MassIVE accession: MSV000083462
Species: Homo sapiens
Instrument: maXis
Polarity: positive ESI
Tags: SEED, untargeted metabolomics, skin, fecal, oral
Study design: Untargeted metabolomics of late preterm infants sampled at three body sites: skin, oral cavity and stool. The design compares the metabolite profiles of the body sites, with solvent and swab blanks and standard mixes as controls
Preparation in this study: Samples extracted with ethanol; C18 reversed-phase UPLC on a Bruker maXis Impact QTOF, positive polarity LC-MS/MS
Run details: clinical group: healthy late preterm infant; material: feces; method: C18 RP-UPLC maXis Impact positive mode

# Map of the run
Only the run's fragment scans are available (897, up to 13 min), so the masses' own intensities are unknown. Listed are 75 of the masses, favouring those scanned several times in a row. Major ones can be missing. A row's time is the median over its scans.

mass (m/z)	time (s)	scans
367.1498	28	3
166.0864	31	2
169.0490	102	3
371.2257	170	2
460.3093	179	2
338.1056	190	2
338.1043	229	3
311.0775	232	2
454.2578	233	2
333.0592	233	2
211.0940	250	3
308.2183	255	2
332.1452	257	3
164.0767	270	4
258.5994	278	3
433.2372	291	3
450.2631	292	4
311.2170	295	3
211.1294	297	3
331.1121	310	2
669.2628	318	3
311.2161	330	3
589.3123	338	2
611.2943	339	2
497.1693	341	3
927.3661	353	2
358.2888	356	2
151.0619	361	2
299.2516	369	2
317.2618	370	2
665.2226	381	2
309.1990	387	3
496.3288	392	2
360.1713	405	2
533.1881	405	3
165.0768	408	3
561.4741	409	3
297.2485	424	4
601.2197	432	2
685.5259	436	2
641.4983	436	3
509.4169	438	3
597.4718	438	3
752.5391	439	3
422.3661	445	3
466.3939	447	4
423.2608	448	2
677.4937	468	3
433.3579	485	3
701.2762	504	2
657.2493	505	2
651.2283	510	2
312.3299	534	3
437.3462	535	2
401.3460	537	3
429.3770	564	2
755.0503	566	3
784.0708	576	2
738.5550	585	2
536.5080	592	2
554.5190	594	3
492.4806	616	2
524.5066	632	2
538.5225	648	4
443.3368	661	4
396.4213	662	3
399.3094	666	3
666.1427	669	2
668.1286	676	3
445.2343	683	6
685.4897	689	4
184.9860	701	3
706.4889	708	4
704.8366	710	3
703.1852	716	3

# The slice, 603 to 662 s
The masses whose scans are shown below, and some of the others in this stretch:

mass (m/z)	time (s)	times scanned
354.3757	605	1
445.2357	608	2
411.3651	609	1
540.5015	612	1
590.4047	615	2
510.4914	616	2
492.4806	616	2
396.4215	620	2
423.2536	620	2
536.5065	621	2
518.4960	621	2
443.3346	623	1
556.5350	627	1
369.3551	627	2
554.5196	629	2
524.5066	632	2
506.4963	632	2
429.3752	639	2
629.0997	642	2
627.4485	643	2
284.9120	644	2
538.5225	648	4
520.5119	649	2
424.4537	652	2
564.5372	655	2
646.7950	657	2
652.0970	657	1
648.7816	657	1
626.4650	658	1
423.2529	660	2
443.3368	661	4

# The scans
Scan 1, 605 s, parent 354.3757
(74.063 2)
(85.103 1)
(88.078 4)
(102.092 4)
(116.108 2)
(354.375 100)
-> Ion C23H48NO+, likely [M+H]+ of C23H47NO; structure open. Likely class: Fatty Acyls.
Peak assignments: m/z 354.375 C23H48NO+ precursor; m/z 116.108 C6H14NO+; m/z 102.092 C5H12NO+; m/z 88.078 C4H10NO+; m/z 85.103 C6H13+
Ranked candidates for C23H47NO [M+H]+: N,N-dimethylhenicosanamide, CCCCCCCCCCCCCCCCCCCCC(=O)N(C)C, p=7%; tricosanamide, CCCCCCCCCCCCCCCCCCCCCCC(N)=O, p=6%; N-methyldocosanamide, CCCCCCCCCCCCCCCCCCCCCC(=O)NC, p=4%; not listed, p=83%

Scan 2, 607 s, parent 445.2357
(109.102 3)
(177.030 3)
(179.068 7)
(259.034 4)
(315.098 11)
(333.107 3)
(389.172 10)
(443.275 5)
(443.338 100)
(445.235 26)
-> Best ion formula, uncertain: C20H39NaO7P+. A better scan would help confirm this. Some main peaks are unassigned, so the spectrum may be mixed.

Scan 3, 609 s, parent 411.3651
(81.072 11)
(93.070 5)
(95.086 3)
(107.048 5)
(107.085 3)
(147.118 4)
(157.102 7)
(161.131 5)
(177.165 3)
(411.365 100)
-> [M+H]+ of C29H46O; a weak lead is Stigmasta-3,5-dien-7-one, CCC(CCC(C)C1CCC2C3C(=O)C=C4C=CCCC4(C)C3CCC12C)C(C)C or something close to it. Likely class: Steroids and steroid derivatives.
Peak assignments: m/z 411.365 C29H47O+ precursor; m/z 177.165 C13H21+; m/z 161.131 C12H17+; m/z 157.102 C12H13+; m/z 147.118 C11H15+; m/z 107.085 C8H11+; m/z 107.048 C7H7O+; m/z 95.086 C7H11+; m/z 93.070 C7H9+; m/z 81.072 C6H9+
Ranked candidates for C29H46O [M+H]+: Stigmasta-3,5-dien-7-one, CCC(CCC(C)C1CCC2C3C(=O)C=C4C=CCCC4(C)C3CCC12C)C(C)C, p=38%; Stigmasta-4,6-dien-3-one, CCC(CCC(C)C1CCC2C3C=CC4=CC(=O)CCC4(C)C3CCC12C)C(C)C, p=14%; CCC(CCC(C)C1CCC2C3CC(=O)C4=CC=CCC4(C)C3CCC12C)C(C)C, p=4%; not listed, p=44%

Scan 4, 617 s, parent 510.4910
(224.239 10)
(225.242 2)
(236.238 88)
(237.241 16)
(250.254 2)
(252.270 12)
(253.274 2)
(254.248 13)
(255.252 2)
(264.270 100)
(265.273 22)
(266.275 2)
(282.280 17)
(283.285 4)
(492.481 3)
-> Tentatively the lipid Cer 32:1;O2 (C32H63NO3, [M+H]+).
Peak assignments: m/z 282.280 C18H36NO+; m/z 264.270 C18H34N+; m/z 254.248 C16H32NO+; m/z 252.270 C17H34N+; m/z 236.238 C16H30N+; m/z 224.239 C15H30N+

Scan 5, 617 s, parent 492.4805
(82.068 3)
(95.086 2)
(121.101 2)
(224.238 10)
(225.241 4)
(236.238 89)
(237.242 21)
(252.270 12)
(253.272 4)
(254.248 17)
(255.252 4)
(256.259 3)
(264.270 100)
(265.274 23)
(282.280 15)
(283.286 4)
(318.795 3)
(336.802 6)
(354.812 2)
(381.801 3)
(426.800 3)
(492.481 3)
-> Elutes with scan 4, and together they fit one molecule, C32H63NO3, as [M+H]+ there and [M+H-H2O]+ here. Tentatively the lipid Cer 32:1;O2 (C32H63NO3, [M+H-H2O]+).
Peak assignments: m/z 492.481 C32H62NO2+ precursor; m/z 282.280 C18H36NO+; m/z 264.270 C18H34N+; m/z 254.248 C16H32NO+; m/z 252.270 C17H34N+; m/z 236.238 C16H30N+; m/z 224.238 C15H30N+

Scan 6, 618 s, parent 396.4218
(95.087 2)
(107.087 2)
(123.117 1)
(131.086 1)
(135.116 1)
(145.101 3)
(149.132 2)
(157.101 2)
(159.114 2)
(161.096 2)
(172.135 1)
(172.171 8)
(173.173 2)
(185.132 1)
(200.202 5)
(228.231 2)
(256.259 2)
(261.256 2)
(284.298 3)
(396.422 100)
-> Best ion formula, uncertain: C26H54NO+.
Peak assignments: m/z 396.422 C26H54NO+ precursor; m/z 228.231 C14H30NO+ (C12H24 lost); m/z 200.202 C12H26NO+ (C14H28 lost); m/z 172.171 C10H22NO+; m/z 149.132 C11H17+; m/z 135.116 C10H15+; m/z 123.117 C9H15+; m/z 107.087 C8H11+; m/z 95.087 C7H11+

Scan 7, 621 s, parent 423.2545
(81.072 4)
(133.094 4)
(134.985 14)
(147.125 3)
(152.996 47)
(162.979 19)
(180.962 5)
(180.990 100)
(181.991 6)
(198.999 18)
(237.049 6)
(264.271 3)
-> Ion C20H40O7P+, likely [M+H]+ of C20H39O7P; structure open. A better scan would help confirm this.
Peak assignments: m/z 237.049 C8H14O6P+ (C12H26O lost); m/z 198.999 C4H8O7P+; m/z 180.990 C4H6O6P+; m/z 162.979 C4H4O5P+; m/z 152.996 C3H6O5P+; m/z 134.985 C3H4O4P+
Ranked candidates for C20H39O7P [M+H]+: dibutyl 2-dibutoxyphosphorylbutanedioate, CCCCOC(=O)CC(C(=O)OCCCC)P(=O)(OCCCC)OCCCC, p=26%; (1,4-dioctoxy-1,4-dioxobutan-2-yl)phosphonic acid, CCCCCCCCOC(=O)CC(C(=O)OCCCCCCCC)P(=O)(O)O, p=10%; not listed, p=64%

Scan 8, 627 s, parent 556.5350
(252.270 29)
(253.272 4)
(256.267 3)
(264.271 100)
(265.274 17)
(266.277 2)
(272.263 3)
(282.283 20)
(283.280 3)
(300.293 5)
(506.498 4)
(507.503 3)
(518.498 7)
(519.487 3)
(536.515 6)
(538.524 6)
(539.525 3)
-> Tentatively the lipid Cer 34:0;O3 (C34H69NO4, [M+H]+).
Peak assignments: m/z 538.524 C34H68NO3+ (H2O lost); m/z 506.498 C33H64NO2+; m/z 300.293 C18H38NO2+; m/z 264.271 C18H34N+; m/z 252.270 C17H34N+

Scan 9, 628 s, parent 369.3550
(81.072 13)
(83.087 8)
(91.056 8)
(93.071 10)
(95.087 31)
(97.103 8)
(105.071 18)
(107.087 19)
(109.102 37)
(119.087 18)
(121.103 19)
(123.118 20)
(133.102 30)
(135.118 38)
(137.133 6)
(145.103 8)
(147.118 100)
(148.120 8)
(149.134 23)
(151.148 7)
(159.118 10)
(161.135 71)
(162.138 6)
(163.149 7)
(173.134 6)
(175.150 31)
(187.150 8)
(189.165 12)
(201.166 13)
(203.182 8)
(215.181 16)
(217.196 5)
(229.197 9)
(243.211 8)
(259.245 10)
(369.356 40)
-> Ion C27H45+, likely [M+H-2H2O]+ of C27H48O2; structure open. Likely class: Steroids and steroid derivatives. A better scan would help confirm this.
Peak assignments: m/z 243.211 C18H27+ (C9H18 lost); m/z 229.197 C17H25+ (C10H20 lost); m/z 217.196 C16H25+ (C11H20 lost); m/z 215.181 C16H23+ (C11H22 lost); m/z 203.182 C15H23+ (C12H22 lost); m/z 189.165 C14H21+ (C13H24 lost); m/z 187.150 C14H19+ (C13H26 lost); m/z 175.150 C13H19+ (C14H26 lost); m/z 173.134 C13H17+ (C14H28 lost); m/z 163.149 C12H19+; m/z 159.118 C12H15+; m/z 151.148 C11H19+; m/z 149.134 C11H17+; m/z 147.118 C11H15+; m/z 145.103 C11H13+; m/z 137.133 C10H17+; m/z 135.118 C10H15+; m/z 133.102 C10H13+; m/z 123.118 C9H15+; m/z 121.103 C9H13+; m/z 119.087 C9H11+; m/z 109.102 C8H13+; m/z 107.087 C8H11+; m/z 105.071 C8H9+; m/z 97.103 C7H13+; m/z 95.087 C7H11+; m/z 93.071 C7H9+; m/z 91.056 C7H7+; m/z 83.087 C6H11+; m/z 81.072 C6H9+
Ranked candidates for C27H48O2 [M+H-2H2O]+: 5-beta-cholestan-3-beta,6-beta-diol, CC(C)CCCC(C)C1CCC2C3CC(O)C4CC(O)CCC4(C)C3CCC12C, p=10%; CC(C)CCCC(C)C1CCC2C3CCC4CC(O)CC(O)C4(C)C3CCC12C, p=5%; 5beta-cholestane-3alpha,7alpha-diol, CC(C)CCCC(C)C1CCC2C3C(O)CC4CC(O)CCC4(C)C3CCC12C, p=4%; 5alpha-Hydroxycholesterol, CC(C)CCCC(C)C1CCC2C3CCC4(O)CC(O)CCC4(C)C3CCC12C, p=4%; not listed, p=77%

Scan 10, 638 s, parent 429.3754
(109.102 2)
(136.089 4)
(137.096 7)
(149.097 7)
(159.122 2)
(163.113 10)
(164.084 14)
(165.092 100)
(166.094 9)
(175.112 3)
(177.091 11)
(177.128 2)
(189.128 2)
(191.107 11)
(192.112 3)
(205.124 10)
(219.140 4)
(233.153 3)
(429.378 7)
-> Best ion formula, uncertain: C29H49O2+. Likely class: Prenol lipids.
Peak assignments: m/z 205.124 C13H17O2+; m/z 191.107 C12H15O2+; m/z 177.091 C11H13O2+; m/z 165.092 C10H13O2+; m/z 163.113 C11H15O+; m/z 149.097 C10H13O+; m/z 137.096 C9H13O+
Ranked candidates for C29H48O2 [M+H]+: C=C(C)CCCC(C)CCCC(C)CCCC1(C)CCc2c(C)c(O)c(C)c(C)c2O1, p=24%; not listed, p=76%

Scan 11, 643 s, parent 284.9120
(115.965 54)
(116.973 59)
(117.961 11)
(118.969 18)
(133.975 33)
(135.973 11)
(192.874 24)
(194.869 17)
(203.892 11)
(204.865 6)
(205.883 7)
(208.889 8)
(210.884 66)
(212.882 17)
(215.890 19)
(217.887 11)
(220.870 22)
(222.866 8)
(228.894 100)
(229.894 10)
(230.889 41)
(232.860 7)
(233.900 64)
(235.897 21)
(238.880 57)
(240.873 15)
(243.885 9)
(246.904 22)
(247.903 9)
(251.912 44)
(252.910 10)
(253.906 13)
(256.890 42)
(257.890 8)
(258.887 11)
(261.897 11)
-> Reads as inorganic or metal-containing ion.

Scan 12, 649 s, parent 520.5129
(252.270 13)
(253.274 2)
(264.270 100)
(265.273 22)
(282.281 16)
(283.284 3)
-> Probably Cer 34:1;O2, C34H67NO3, as [M+H-H2O]+.
Peak assignments: m/z 282.281 C18H36NO+; m/z 264.270 C18H34N+; m/z 252.270 C17H34N+

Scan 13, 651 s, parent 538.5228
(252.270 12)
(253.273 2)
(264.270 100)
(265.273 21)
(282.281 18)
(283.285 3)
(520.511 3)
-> Elutes with scan 12, and together they fit one molecule, C34H67NO3, as [M+H-H2O]+ there and [M+H]+ here. Tentatively the lipid Cer 34:1;O2 (C34H67NO3, [M+H]+). A better scan would help confirm this.
Peak assignments: m/z 282.281 C18H36NO+; m/z 264.270 C18H34N+; m/z 252.270 C17H34N+

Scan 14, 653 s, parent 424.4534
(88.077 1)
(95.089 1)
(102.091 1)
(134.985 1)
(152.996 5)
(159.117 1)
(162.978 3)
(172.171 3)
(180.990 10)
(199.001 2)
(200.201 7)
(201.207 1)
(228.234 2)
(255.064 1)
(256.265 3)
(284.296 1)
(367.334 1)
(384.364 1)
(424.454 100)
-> Composition C28H58NO+; not identified further. A better scan would help confirm this.

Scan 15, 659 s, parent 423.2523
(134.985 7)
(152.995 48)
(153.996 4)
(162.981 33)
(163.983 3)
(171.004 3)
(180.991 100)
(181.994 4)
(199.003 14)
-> [M+H]+ of C20H39O7P; best candidate, uncertain: dibutyl 2-dibutoxyphosphorylbutanedioate, CCCCOC(=O)CC(C(=O)OCCCC)P(=O)(OCCCC)OCCCC. A better scan would help confirm this.
Peak assignments: m/z 180.991 C4H6O6P+; m/z 162.981 C4H4O5P+; m/z 152.995 C3H6O5P+; m/z 134.985 C3H4O4P+
Ranked candidates for C20H39O7P [M+H]+: dibutyl 2-dibutoxyphosphorylbutanedioate, CCCCOC(=O)CC(C(=O)OCCCC)P(=O)(OCCCC)OCCCC, p=56%; not listed, p=44%

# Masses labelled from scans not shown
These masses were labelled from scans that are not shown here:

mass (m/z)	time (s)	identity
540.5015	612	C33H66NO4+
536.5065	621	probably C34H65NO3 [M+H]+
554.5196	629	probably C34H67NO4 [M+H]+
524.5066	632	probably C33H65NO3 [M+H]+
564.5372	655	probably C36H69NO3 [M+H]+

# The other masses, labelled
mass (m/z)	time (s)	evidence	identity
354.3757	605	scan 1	probably C23H47NO [M+H]+
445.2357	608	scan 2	tentatively C20H39NaO7P+ (the spectrum may be mixed)
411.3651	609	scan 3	tentatively Stigmasta-3,5-dien-7-one or an isomer, C29H46O [M+H]+
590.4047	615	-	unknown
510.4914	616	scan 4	tentatively Cer 32:1;O2, C32H63NO3 [M+H]+
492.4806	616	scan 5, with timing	probably [M+H-H2O]+ of the molecule that gives 510.4914 (tentatively Cer 32:1;O2)
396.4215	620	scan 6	tentatively C26H54NO+
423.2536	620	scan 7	probably C20H39O7P [M+H]+
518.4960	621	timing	probably [M+H-H2O]+ of the molecule that gives 536.5065 (C34H65NO3)
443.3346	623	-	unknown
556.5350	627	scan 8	tentatively Cer 34:0;O3, C34H69NO4 [M+H]+
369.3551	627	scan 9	probably C27H48O2 [M+H-2H2O]+
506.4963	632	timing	probably [M+H-H2O]+ of the molecule that gives 524.5066 (C33H65NO3)
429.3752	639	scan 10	tentatively C29H49O2+
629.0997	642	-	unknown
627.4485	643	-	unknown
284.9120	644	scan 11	probably an inorganic or metal-containing ion
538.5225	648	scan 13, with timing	probably [M+H]+ of the molecule that gives 520.5119 (likely Cer 34:1;O2)
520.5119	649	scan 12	likely Cer 34:1;O2, C34H67NO3 [M+H-H2O]+
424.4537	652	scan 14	probably C28H58NO+
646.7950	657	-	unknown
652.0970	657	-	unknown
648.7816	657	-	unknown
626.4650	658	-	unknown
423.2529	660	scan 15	tentatively dibutyl 2-dibutoxyphosphorylbutanedioate, C20H39O7P [M+H]+, usually a lab contaminant
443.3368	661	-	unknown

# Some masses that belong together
- At 616 s, 2 masses probably come from one molecule, tentatively Cer 32:1;O2 (C32H63NO3): 510.4914 [M+H]+ and 492.4806 [M+H-H2O]+.
- At 621 s, 2 masses probably come from one molecule, C34H65NO3: 536.5065 [M+H]+ and 518.4960 [M+H-H2O]+.
- At 632 s, 2 masses probably come from one molecule, C33H65NO3: 524.5066 [M+H]+ and 506.4963 [M+H-H2O]+.
- At 649 s, 2 masses probably come from one molecule, likely Cer 34:1;O2 (C34H67NO3): 520.5119 [M+H-H2O]+ and 538.5225 [M+H]+.